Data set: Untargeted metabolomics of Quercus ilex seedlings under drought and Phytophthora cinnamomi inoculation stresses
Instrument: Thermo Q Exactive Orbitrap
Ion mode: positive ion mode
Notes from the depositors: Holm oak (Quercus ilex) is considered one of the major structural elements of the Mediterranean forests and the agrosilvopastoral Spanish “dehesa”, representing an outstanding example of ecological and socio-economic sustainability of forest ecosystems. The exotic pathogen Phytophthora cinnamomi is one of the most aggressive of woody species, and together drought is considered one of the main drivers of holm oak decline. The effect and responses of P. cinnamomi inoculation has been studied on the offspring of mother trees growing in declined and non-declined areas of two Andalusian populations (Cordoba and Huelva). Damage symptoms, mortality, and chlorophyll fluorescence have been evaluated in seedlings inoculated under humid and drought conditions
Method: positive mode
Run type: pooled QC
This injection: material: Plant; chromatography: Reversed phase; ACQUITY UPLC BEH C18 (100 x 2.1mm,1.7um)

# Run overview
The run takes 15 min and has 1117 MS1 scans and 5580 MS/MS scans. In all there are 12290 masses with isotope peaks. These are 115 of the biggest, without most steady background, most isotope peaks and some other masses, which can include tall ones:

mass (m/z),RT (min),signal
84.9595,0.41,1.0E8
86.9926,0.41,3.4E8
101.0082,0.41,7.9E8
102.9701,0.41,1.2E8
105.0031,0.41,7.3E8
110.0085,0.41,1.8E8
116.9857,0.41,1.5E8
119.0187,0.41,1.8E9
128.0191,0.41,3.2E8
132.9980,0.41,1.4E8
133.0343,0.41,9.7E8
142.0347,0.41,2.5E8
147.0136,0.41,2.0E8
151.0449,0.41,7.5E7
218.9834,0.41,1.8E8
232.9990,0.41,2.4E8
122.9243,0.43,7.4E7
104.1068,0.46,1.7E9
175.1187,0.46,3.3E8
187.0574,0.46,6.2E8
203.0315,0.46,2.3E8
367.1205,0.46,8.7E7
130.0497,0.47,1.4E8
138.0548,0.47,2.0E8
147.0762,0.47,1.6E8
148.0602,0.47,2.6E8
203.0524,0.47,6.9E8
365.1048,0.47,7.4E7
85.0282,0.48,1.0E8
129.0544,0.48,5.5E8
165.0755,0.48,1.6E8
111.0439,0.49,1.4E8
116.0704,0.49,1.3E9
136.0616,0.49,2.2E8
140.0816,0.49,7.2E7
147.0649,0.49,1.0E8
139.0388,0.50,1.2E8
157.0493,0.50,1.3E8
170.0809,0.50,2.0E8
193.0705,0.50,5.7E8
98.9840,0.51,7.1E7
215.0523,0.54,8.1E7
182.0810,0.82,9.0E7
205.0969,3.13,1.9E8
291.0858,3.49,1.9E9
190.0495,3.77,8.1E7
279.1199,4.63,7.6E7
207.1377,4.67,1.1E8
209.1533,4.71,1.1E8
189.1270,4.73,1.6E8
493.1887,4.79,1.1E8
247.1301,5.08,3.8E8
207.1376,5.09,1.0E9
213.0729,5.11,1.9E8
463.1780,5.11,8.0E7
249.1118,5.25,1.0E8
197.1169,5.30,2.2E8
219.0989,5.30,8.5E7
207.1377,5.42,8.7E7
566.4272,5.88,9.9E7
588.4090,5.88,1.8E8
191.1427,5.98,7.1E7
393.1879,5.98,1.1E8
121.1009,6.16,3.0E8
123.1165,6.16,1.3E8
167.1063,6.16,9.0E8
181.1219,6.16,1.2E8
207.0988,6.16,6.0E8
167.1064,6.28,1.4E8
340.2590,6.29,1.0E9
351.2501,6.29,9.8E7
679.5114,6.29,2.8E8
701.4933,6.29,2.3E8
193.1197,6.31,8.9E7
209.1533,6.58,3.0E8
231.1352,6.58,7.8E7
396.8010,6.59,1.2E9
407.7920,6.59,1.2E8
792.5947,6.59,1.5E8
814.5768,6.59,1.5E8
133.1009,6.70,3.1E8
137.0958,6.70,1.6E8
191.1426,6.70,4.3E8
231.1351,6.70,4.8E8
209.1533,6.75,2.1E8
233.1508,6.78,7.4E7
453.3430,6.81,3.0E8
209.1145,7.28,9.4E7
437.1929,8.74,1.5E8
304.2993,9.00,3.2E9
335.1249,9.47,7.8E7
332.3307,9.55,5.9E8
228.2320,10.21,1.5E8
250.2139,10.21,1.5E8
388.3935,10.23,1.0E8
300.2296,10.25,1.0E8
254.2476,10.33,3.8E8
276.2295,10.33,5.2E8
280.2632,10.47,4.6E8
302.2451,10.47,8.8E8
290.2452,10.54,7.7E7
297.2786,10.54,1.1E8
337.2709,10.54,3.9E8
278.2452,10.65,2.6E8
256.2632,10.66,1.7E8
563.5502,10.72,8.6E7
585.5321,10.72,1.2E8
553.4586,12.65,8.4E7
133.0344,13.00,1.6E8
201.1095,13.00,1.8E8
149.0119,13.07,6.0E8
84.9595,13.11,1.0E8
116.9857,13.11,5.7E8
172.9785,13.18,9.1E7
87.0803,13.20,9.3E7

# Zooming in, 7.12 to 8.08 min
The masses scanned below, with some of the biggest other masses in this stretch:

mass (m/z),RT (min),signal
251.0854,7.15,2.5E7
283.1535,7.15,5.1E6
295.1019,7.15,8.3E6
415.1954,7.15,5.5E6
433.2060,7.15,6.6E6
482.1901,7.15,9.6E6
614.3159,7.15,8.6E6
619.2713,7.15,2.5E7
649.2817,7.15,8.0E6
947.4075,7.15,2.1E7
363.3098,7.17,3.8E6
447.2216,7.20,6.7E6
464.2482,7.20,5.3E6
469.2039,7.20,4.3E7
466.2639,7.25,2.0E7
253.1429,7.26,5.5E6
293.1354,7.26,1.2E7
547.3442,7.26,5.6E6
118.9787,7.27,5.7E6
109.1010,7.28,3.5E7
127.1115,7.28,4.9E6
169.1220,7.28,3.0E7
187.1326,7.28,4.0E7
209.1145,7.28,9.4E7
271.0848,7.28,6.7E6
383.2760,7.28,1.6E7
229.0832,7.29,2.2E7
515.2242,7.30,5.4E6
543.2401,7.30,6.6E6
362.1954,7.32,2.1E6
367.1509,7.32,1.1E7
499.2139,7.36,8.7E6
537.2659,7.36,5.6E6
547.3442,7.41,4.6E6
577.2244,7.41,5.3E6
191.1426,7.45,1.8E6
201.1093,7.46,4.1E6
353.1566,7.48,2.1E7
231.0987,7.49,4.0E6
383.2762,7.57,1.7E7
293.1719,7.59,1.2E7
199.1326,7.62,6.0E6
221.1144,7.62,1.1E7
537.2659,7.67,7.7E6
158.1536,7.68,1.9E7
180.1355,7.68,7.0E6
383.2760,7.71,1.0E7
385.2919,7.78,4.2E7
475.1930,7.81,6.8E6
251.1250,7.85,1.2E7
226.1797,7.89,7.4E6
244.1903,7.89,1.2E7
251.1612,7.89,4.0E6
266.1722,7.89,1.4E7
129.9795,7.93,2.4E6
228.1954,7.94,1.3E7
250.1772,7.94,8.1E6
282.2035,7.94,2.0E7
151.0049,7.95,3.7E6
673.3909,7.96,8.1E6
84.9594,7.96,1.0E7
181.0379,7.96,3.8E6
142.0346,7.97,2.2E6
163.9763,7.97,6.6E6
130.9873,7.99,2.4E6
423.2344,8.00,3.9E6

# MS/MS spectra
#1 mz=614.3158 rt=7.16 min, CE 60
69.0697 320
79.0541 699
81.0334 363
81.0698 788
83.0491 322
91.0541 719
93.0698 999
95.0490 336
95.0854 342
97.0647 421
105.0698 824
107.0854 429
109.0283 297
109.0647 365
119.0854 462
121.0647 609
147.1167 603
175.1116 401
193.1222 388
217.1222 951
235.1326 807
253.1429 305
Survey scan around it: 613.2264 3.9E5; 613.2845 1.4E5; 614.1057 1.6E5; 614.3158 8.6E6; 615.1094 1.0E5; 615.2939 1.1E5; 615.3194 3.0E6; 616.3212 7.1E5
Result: Ion C30H48NO12+, likely [M+NH4]+ of C30H44O12; structure open. Estimated probability 0.96.
Fragment ions:
253.1429: C14H21O4+
235.1326: C14H19O3+
217.1222: C14H17O2+
193.1222: C12H17O2+
175.1116: C12H15O+
147.1167: C11H15+
121.0647: C8H9O+
119.0854: C9H11+
109.0647: C7H9O+
109.0283: C6H5O2+
107.0854: C8H11+
105.0698: C8H9+
97.0647: C6H9O+
95.0854: C7H11+
95.0490: C6H7O+
93.0698: C7H9+
91.0541: C7H7+
83.0491: C5H7O+
81.0698: C6H9+
81.0334: C5H5O+
79.0541: C6H7+
69.0697: C5H9+

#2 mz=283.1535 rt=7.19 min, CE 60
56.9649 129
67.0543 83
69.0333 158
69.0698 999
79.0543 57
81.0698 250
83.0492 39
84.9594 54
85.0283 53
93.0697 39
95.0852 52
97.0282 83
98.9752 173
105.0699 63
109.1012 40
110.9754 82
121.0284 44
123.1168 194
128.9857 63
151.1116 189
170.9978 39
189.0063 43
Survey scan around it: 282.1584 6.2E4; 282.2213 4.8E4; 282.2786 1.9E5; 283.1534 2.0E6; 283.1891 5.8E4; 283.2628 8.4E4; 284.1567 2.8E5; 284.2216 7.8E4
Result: The ion is C15H23O5+. Estimated probability 0.99.
Fragment ions:
151.1116: C10H15O+
123.1168: C9H15+
121.0284: C7H5O2+
109.1012: C8H13+
105.0699: C8H9+
97.0282: C5H5O2+
95.0852: C7H11+
85.0283: C4H5O2+
81.0698: C6H9+
79.0543: C6H7+
69.0698: C5H9+
69.0333: C4H5O+
67.0543: C5H7+

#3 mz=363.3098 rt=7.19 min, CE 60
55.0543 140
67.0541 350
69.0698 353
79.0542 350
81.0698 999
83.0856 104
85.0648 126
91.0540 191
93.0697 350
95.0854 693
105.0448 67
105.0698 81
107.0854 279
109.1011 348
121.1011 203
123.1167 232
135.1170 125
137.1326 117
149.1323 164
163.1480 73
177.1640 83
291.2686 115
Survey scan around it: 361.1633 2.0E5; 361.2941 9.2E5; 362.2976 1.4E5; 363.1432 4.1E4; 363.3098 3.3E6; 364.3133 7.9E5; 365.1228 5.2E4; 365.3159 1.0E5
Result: Ion C20H43O5+, likely [M+H]+ of C20H42O5; structure open. Estimated probability 0.93.
Fragment ions:
291.2686: C20H35O+
177.1640: C13H21+
163.1480: C12H19+
149.1323: C11H17+
137.1326: C10H17+
135.1170: C10H15+
123.1167: C9H15+
121.1011: C9H13+
109.1011: C8H13+
107.0854: C8H11+
105.0698: C8H9+
95.0854: C7H11+
93.0697: C7H9+
91.0540: C7H7+
85.0648: C5H9O+
83.0856: C6H11+
81.0698: C6H9+
79.0542: C6H7+
69.0698: C5H9+
67.0541: C5H7+
55.0543: C4H7+

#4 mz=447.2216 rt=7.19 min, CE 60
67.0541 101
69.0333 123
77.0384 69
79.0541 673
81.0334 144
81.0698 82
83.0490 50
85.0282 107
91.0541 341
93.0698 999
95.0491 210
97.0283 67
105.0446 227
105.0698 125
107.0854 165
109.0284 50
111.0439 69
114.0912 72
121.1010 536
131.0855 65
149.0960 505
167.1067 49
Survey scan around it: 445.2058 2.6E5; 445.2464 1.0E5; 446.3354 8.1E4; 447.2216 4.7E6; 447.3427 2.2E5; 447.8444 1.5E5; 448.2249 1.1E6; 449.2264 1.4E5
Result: Ion C21H35O10+, likely [M+H]+ of C21H34O10; structure open. Estimated probability 0.82. Class: Saccharolipids.
Fragment ions:
167.1067: C10H15O2+
149.0960: C10H13O+
131.0855: C10H11+
121.1010: C9H13+
111.0439: C6H7O2+
109.0284: C6H5O2+
107.0854: C8H11+
105.0698: C8H9+
97.0283: C5H5O2+
95.0491: C6H7O+
93.0698: C7H9+
91.0541: C7H7+
85.0282: C4H5O2+
83.0490: C5H7O+
81.0698: C6H9+
81.0334: C5H5O+
79.0541: C6H7+
77.0384: C6H5+
69.0333: C4H5O+
67.0541: C5H7+

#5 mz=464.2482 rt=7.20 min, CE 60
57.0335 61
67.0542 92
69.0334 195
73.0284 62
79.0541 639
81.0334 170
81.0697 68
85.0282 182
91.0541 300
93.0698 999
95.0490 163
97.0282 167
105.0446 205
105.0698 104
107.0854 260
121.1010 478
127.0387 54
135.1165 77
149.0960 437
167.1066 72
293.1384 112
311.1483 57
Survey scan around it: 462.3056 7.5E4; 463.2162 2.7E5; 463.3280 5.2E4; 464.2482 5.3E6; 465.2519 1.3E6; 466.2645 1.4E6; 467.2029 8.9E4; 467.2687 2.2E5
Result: Elutes with scan 4, and the two masses fit one molecule, C21H34O10, as [M+H]+ there and [M+NH4]+ here. That would make the ion C21H38NO10+.
Fragment ions:
167.1066: C10H15O2+
149.0960: C10H13O+
135.1165: C10H15+
127.0387: C6H7O3+
121.1010: C9H13+
107.0854: C8H11+
105.0698: C8H9+
97.0282: C5H5O2+
95.0490: C6H7O+
93.0698: C7H9+
91.0541: C7H7+
85.0282: C4H5O2+
81.0697: C6H9+
81.0334: C5H5O+
79.0541: C6H7+
73.0284: C3H5O2+
69.0334: C4H5O+
67.0542: C5H7+
57.0335: C3H5O+

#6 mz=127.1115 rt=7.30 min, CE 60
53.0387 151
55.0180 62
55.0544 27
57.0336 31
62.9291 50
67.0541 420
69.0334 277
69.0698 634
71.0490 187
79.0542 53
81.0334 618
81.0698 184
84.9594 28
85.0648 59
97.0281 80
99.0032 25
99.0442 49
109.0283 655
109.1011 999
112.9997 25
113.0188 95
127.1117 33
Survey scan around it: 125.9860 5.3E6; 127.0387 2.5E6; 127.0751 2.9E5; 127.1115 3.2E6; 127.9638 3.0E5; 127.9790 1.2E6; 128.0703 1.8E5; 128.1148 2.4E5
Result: The ion is C8H15O+. Estimated probability 1.00.
Fragment ions:
127.1117: C8H15O+ precursor
109.1011: C8H13+ (H2O lost)
85.0648: C5H9O+ (C3H6 lost)
81.0698: C6H9+ (C2H6O lost)
79.0542: C6H7+
71.0490: C4H7O+ (C4H8 lost)
69.0698: C5H9+ (C3H6O lost)
69.0334: C4H5O+ (C4H10 lost)
67.0541: C5H7+ (C3H8O lost)
55.0180: C3H3O+ (C5H12 lost)
53.0387: C4H5+ (C4H10O lost)

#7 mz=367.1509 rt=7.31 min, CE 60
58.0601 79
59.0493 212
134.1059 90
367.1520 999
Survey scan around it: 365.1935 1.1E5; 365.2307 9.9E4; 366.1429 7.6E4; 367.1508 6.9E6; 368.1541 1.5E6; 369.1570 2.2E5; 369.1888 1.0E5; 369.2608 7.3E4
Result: Ion C20H24NaO5+, likely [M+Na]+ of C20H24O5; structure open. Another ion of the same compound would help confirm this. Estimated probability 0.92.
Fragment ions:
367.1520: C20H24NaO5+ precursor
59.0493: C3H7O+

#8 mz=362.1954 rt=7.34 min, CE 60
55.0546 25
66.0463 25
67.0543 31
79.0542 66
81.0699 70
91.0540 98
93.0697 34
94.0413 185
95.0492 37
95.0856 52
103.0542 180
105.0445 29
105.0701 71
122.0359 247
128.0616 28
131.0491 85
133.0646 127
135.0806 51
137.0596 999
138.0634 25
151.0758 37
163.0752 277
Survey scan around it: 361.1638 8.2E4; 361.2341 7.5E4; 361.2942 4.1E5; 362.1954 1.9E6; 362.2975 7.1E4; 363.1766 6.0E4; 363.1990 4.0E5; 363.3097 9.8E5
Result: Comes out with scan 7, and the two masses fit one molecule, C20H24O5, as [M+Na]+ there and [M+NH4]+ here. So this ion is probably C20H28NO5+.
Fragment ions:
163.0752: C10H11O2+
137.0596: C8H9O2+
135.0806: C9H11O+
133.0646: C9H9O+
131.0491: C9H7O+
122.0359: C7H6O2+•
105.0701: C8H9+
103.0542: C8H7+
95.0856: C7H11+
94.0413: C6H6O+•
91.0540: C7H7+
81.0699: C6H9+
79.0542: C6H7+

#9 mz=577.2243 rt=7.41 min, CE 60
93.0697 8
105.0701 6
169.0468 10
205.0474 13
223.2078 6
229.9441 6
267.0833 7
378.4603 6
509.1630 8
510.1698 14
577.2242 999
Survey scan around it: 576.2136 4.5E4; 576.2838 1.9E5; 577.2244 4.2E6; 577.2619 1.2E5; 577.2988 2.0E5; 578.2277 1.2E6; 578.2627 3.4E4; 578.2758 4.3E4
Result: Best ion formula, uncertain: C27H38NaO12+. Estimated probability 0.81.
Fragment ions:
577.2242: C27H38NaO12+ precursor
510.1698: C22H31NaO12+•
509.1630: C22H30NaO12+ (C5H8 lost)
267.0833: C11H16NaO6+
205.0474: C9H10NaO4+
169.0468: C6H10NaO4+
105.0701: C8H9+
93.0697: C7H9+

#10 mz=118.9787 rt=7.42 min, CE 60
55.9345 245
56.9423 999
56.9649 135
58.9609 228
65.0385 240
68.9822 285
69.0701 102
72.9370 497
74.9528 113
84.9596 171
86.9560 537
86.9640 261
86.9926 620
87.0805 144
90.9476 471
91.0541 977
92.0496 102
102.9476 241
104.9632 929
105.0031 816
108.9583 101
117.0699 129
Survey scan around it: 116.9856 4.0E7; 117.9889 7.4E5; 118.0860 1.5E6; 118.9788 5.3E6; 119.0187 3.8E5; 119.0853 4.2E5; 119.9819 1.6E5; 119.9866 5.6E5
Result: Reads as inorganic or metal-containing ion. Estimated probability 0.80.

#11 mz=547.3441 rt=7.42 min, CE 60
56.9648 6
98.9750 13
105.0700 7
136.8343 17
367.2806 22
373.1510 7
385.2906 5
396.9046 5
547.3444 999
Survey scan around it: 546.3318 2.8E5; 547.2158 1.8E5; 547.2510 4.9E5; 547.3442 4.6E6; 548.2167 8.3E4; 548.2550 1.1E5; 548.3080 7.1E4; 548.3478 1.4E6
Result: Mass differences fit C6H10O5 to 385.2906, C6H12O6 to 367.2806. Low-mass fragments fit 105.0700 C8H9+. No formula scored well. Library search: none.

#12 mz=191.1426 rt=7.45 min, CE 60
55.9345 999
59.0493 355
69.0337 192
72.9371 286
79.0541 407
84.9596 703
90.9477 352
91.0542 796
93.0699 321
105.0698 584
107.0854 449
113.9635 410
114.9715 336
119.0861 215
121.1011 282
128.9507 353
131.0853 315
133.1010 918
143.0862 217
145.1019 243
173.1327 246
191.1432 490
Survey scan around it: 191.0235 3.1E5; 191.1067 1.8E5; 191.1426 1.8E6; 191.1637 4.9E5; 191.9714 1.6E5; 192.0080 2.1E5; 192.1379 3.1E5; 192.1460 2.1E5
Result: The ion is C13H19O+. Estimated probability 1.00.
Fragment ions:
191.1432: C13H19O+ precursor
173.1327: C13H17+ (H2O lost)
145.1019: C11H13+ (C2H6O lost)
143.0862: C11H11+
133.1010: C10H13+ (C3H6O lost)
131.0853: C10H11+ (C3H8O lost)
121.1011: C9H13+ (C4H6O lost)
119.0861: C9H11+ (C4H8O lost)
107.0854: C8H11+ (C5H8O lost)
105.0698: C8H9+ (C5H10O lost)
93.0699: C7H9+ (C6H10O lost)
91.0542: C7H7+
79.0541: C6H7+
69.0337: C4H5O+
59.0493: C3H7O+

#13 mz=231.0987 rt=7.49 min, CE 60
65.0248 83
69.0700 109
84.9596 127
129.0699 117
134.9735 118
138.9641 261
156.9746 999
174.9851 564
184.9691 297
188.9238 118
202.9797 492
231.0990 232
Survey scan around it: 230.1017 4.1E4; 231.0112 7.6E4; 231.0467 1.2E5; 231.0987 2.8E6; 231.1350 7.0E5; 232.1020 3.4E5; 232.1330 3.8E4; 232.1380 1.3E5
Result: Low-mass fragments fit 69.0700 C5H9+. No formula scored well. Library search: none.

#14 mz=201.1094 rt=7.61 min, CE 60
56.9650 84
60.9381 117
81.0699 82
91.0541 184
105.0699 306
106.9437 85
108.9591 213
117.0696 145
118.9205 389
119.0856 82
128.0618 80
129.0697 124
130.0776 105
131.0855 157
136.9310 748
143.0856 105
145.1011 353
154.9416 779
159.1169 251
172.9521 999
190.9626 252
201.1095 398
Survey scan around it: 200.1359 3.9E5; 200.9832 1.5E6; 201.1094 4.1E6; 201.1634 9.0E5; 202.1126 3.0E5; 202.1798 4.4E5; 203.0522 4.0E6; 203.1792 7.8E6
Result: Reads as inorganic or metal-containing ion. Estimated probability 0.80.

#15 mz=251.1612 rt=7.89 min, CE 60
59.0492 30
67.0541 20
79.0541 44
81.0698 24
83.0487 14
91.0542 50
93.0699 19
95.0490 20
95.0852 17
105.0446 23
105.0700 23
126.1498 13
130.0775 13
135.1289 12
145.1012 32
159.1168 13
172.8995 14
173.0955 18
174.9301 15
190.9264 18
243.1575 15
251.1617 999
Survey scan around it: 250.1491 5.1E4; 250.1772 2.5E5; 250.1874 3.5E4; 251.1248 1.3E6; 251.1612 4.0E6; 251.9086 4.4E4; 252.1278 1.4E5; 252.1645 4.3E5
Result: Ion C13H24NaO3+, likely [M+Na]+ of C13H24O3; structure open. Another ion of the same compound would help confirm this. Estimated probability 0.80.
Fragment ions:
251.1617: C13H24NaO3+ precursor
159.1168: C12H15+
145.1012: C11H13+
105.0700: C8H9+
95.0852: C7H11+
95.0490: C6H7O+
93.0699: C7H9+
91.0542: C7H7+
83.0487: C5H7O+
81.0698: C6H9+
79.0541: C6H7+
67.0541: C5H7+
59.0492: C3H7O+

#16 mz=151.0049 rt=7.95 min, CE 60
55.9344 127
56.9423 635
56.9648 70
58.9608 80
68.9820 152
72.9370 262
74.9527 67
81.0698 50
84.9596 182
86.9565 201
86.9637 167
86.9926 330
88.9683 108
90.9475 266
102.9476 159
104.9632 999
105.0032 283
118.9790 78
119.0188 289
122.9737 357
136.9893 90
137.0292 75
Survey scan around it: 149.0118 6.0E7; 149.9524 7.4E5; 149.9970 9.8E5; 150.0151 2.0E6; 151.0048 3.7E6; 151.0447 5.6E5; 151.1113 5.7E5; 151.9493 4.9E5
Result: Reads as inorganic or metal-containing ion. Estimated probability 0.80.

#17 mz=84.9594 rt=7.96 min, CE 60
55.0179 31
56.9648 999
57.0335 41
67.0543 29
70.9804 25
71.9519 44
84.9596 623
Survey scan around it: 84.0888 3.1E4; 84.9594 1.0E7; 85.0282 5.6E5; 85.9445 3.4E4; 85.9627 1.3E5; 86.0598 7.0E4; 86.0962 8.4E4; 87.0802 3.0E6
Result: Reads as inorganic or metal-containing ion. Estimated probability 0.80.

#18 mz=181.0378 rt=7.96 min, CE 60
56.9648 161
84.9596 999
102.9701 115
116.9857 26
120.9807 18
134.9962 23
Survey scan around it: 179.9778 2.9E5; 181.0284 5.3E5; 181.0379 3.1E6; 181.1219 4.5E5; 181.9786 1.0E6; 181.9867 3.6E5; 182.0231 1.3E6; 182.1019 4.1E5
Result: Reads as inorganic or metal-containing ion. Estimated probability 0.80.

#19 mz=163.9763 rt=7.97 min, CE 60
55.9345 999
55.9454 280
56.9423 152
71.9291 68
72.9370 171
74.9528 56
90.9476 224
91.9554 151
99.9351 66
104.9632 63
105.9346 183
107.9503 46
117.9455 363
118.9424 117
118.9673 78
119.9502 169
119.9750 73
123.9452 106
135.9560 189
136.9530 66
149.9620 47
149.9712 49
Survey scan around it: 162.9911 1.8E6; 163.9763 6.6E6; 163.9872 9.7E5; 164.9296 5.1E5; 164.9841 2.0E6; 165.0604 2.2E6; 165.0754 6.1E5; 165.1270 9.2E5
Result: Reads as inorganic or metal-containing ion. Estimated probability 0.80.

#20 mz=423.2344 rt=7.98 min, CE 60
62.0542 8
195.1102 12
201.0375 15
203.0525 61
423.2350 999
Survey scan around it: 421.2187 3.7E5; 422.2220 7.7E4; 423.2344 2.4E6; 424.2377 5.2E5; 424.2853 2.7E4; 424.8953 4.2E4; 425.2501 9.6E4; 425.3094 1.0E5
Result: Best ion formula, uncertain: C21H36NaO7+. Estimated probability 0.81.
Fragment ions:
423.2350: C21H36NaO7+ precursor
203.0525: C6H12NaO6+
201.0375: C6H10NaO6+
Chance of each structure for C21H36O7 [M+Na]+:
Atractyloside C, C=C1CC(O)CC2(C)CCC(C(C)(C)OC3OC(CO)C(O)C(O)C3O)CC12 0.06
CC1=CC2C(CC1)C(C)(O)CCC2C(C)(C)OC1OC(CO)C(O)C(O)C1O 0.04
not listed 0.90

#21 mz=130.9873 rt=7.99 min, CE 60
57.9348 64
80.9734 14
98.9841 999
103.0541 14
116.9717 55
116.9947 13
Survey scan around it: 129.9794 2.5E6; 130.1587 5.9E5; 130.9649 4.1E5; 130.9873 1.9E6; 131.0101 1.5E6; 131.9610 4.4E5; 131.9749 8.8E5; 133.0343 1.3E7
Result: Reads as inorganic or metal-containing ion. Estimated probability 0.80. The spectrum may be mixed.

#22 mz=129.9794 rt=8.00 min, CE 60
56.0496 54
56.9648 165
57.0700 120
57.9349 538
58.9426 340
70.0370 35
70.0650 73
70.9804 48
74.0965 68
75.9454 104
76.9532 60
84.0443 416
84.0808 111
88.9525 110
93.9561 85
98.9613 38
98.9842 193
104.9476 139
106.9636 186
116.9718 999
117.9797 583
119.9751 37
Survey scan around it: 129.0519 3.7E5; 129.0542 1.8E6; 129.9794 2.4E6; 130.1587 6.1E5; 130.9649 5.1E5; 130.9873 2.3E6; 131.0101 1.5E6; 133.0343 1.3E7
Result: Reads as inorganic or metal-containing ion. Estimated probability 0.80.

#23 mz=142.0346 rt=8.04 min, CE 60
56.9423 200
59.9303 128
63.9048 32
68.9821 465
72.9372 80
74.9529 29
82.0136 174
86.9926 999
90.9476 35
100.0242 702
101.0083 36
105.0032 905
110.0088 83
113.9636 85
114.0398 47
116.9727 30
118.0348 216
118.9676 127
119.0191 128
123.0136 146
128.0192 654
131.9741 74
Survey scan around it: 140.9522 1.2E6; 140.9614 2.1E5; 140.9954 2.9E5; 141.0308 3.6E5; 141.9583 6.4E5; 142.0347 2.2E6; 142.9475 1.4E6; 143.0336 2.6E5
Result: Mass differences fit C2H2O to 100.0242, C2H4O2 to 82.0136. No formula scored well. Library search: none.

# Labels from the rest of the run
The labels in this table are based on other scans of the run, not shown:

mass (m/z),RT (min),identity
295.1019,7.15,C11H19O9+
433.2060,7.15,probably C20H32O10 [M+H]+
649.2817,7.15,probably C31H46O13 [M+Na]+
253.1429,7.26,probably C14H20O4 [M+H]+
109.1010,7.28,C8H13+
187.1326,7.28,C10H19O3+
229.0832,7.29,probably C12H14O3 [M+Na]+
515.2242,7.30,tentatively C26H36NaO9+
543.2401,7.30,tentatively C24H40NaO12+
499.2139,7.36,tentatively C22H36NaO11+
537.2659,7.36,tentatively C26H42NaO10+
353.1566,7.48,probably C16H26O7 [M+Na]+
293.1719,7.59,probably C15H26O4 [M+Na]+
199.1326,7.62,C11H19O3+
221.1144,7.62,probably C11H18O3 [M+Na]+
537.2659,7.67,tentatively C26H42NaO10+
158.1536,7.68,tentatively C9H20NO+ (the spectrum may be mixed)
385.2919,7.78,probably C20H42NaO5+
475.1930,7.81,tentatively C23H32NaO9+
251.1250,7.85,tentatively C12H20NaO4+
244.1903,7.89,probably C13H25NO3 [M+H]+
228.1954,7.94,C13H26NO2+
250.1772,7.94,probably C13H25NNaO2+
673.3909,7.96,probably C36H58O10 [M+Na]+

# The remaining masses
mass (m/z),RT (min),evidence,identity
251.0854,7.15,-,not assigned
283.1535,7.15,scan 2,C15H23O5+
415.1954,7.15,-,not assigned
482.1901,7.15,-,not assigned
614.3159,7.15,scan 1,probably C30H44O12 [M+NH4]+
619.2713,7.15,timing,probably [M+Na]+ of the molecule that gives 614.3159 (C30H44O12)
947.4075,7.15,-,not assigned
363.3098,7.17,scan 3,probably C20H42O5 [M+H]+
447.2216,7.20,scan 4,probably C21H34O10 [M+H]+
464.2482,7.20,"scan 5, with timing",probably [M+NH4]+ of the molecule that gives 447.2216 (C21H34O10)
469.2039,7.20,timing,probably [M+Na]+ of the molecule that gives 447.2216 (C21H34O10)
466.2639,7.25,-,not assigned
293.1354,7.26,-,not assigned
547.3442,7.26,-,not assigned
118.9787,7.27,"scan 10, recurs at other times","probably an inorganic or metal-containing ion (perhaps background, or a peak's tail)"
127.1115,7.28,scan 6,C8H15O+
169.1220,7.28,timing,probably [M+H-H2O]+ of the molecule that gives 187.1326 (C10H18O3)
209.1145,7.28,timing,probably [M+Na]+ of the molecule that gives 187.1326 (C10H18O3)
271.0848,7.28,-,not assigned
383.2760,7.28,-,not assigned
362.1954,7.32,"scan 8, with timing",probably [M+NH4]+ of the molecule that gives 367.1509 (C20H24O5)
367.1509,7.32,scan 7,probably C20H24O5 [M+Na]+
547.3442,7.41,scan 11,not assigned
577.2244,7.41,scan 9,tentatively C27H38NaO12+
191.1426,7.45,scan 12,C13H19O+
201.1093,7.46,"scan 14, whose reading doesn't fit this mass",not assigned
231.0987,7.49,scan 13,not assigned
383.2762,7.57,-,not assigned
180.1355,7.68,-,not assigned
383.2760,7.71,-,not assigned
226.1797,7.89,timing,probably [M+H-H2O]+ of the molecule that gives 244.1903 (C13H25NO3)
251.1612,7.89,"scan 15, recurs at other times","probably C13H24O3 [M+Na]+ (perhaps background, or a peak's tail)"
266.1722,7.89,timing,probably [M+Na]+ of the molecule that gives 244.1903 (C13H25NO3)
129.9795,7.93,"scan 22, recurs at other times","probably an inorganic or metal-containing ion (perhaps background, or a peak's tail)"
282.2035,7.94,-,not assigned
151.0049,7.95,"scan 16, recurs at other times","probably an inorganic or metal-containing ion (perhaps background, or a peak's tail)"
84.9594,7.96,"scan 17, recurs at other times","probably an inorganic or metal-containing ion (perhaps background, or a peak's tail)"
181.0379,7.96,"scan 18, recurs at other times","probably an inorganic or metal-containing ion (perhaps background, or a peak's tail)"
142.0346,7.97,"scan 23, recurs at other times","not assigned (perhaps background, or a peak's tail)"
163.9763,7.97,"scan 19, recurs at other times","probably an inorganic or metal-containing ion (perhaps background, or a peak's tail)"
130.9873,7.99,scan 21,probably an inorganic or metal-containing ion
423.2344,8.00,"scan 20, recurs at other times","tentatively C21H36NaO7+ (perhaps background, or a peak's tail)"

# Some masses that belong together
- At 7.15 min, 2 masses probably come from one molecule, C30H44O12: 614.3159 [M+NH4]+ and 619.2713 [M+Na]+.
- At 7.20 min, 3 masses probably come from one molecule, C21H34O10: 447.2216 [M+H]+, 469.2039 [M+Na]+ and 464.2482 [M+NH4]+.
- At 7.28 min, 3 masses probably come from one molecule, C10H18O3: 187.1326 [M+H]+, 209.1145 [M+Na]+ and 169.1220 [M+H-H2O]+.
- At 7.32 min, 2 masses probably come from one molecule, C20H24O5: 367.1509 [M+Na]+ and 362.1954 [M+NH4]+.
- At 7.89 min, 3 masses probably come from one molecule, C13H25NO3: 244.1903 [M+H]+, 266.1722 [M+Na]+ and 226.1797 [M+H-H2O]+.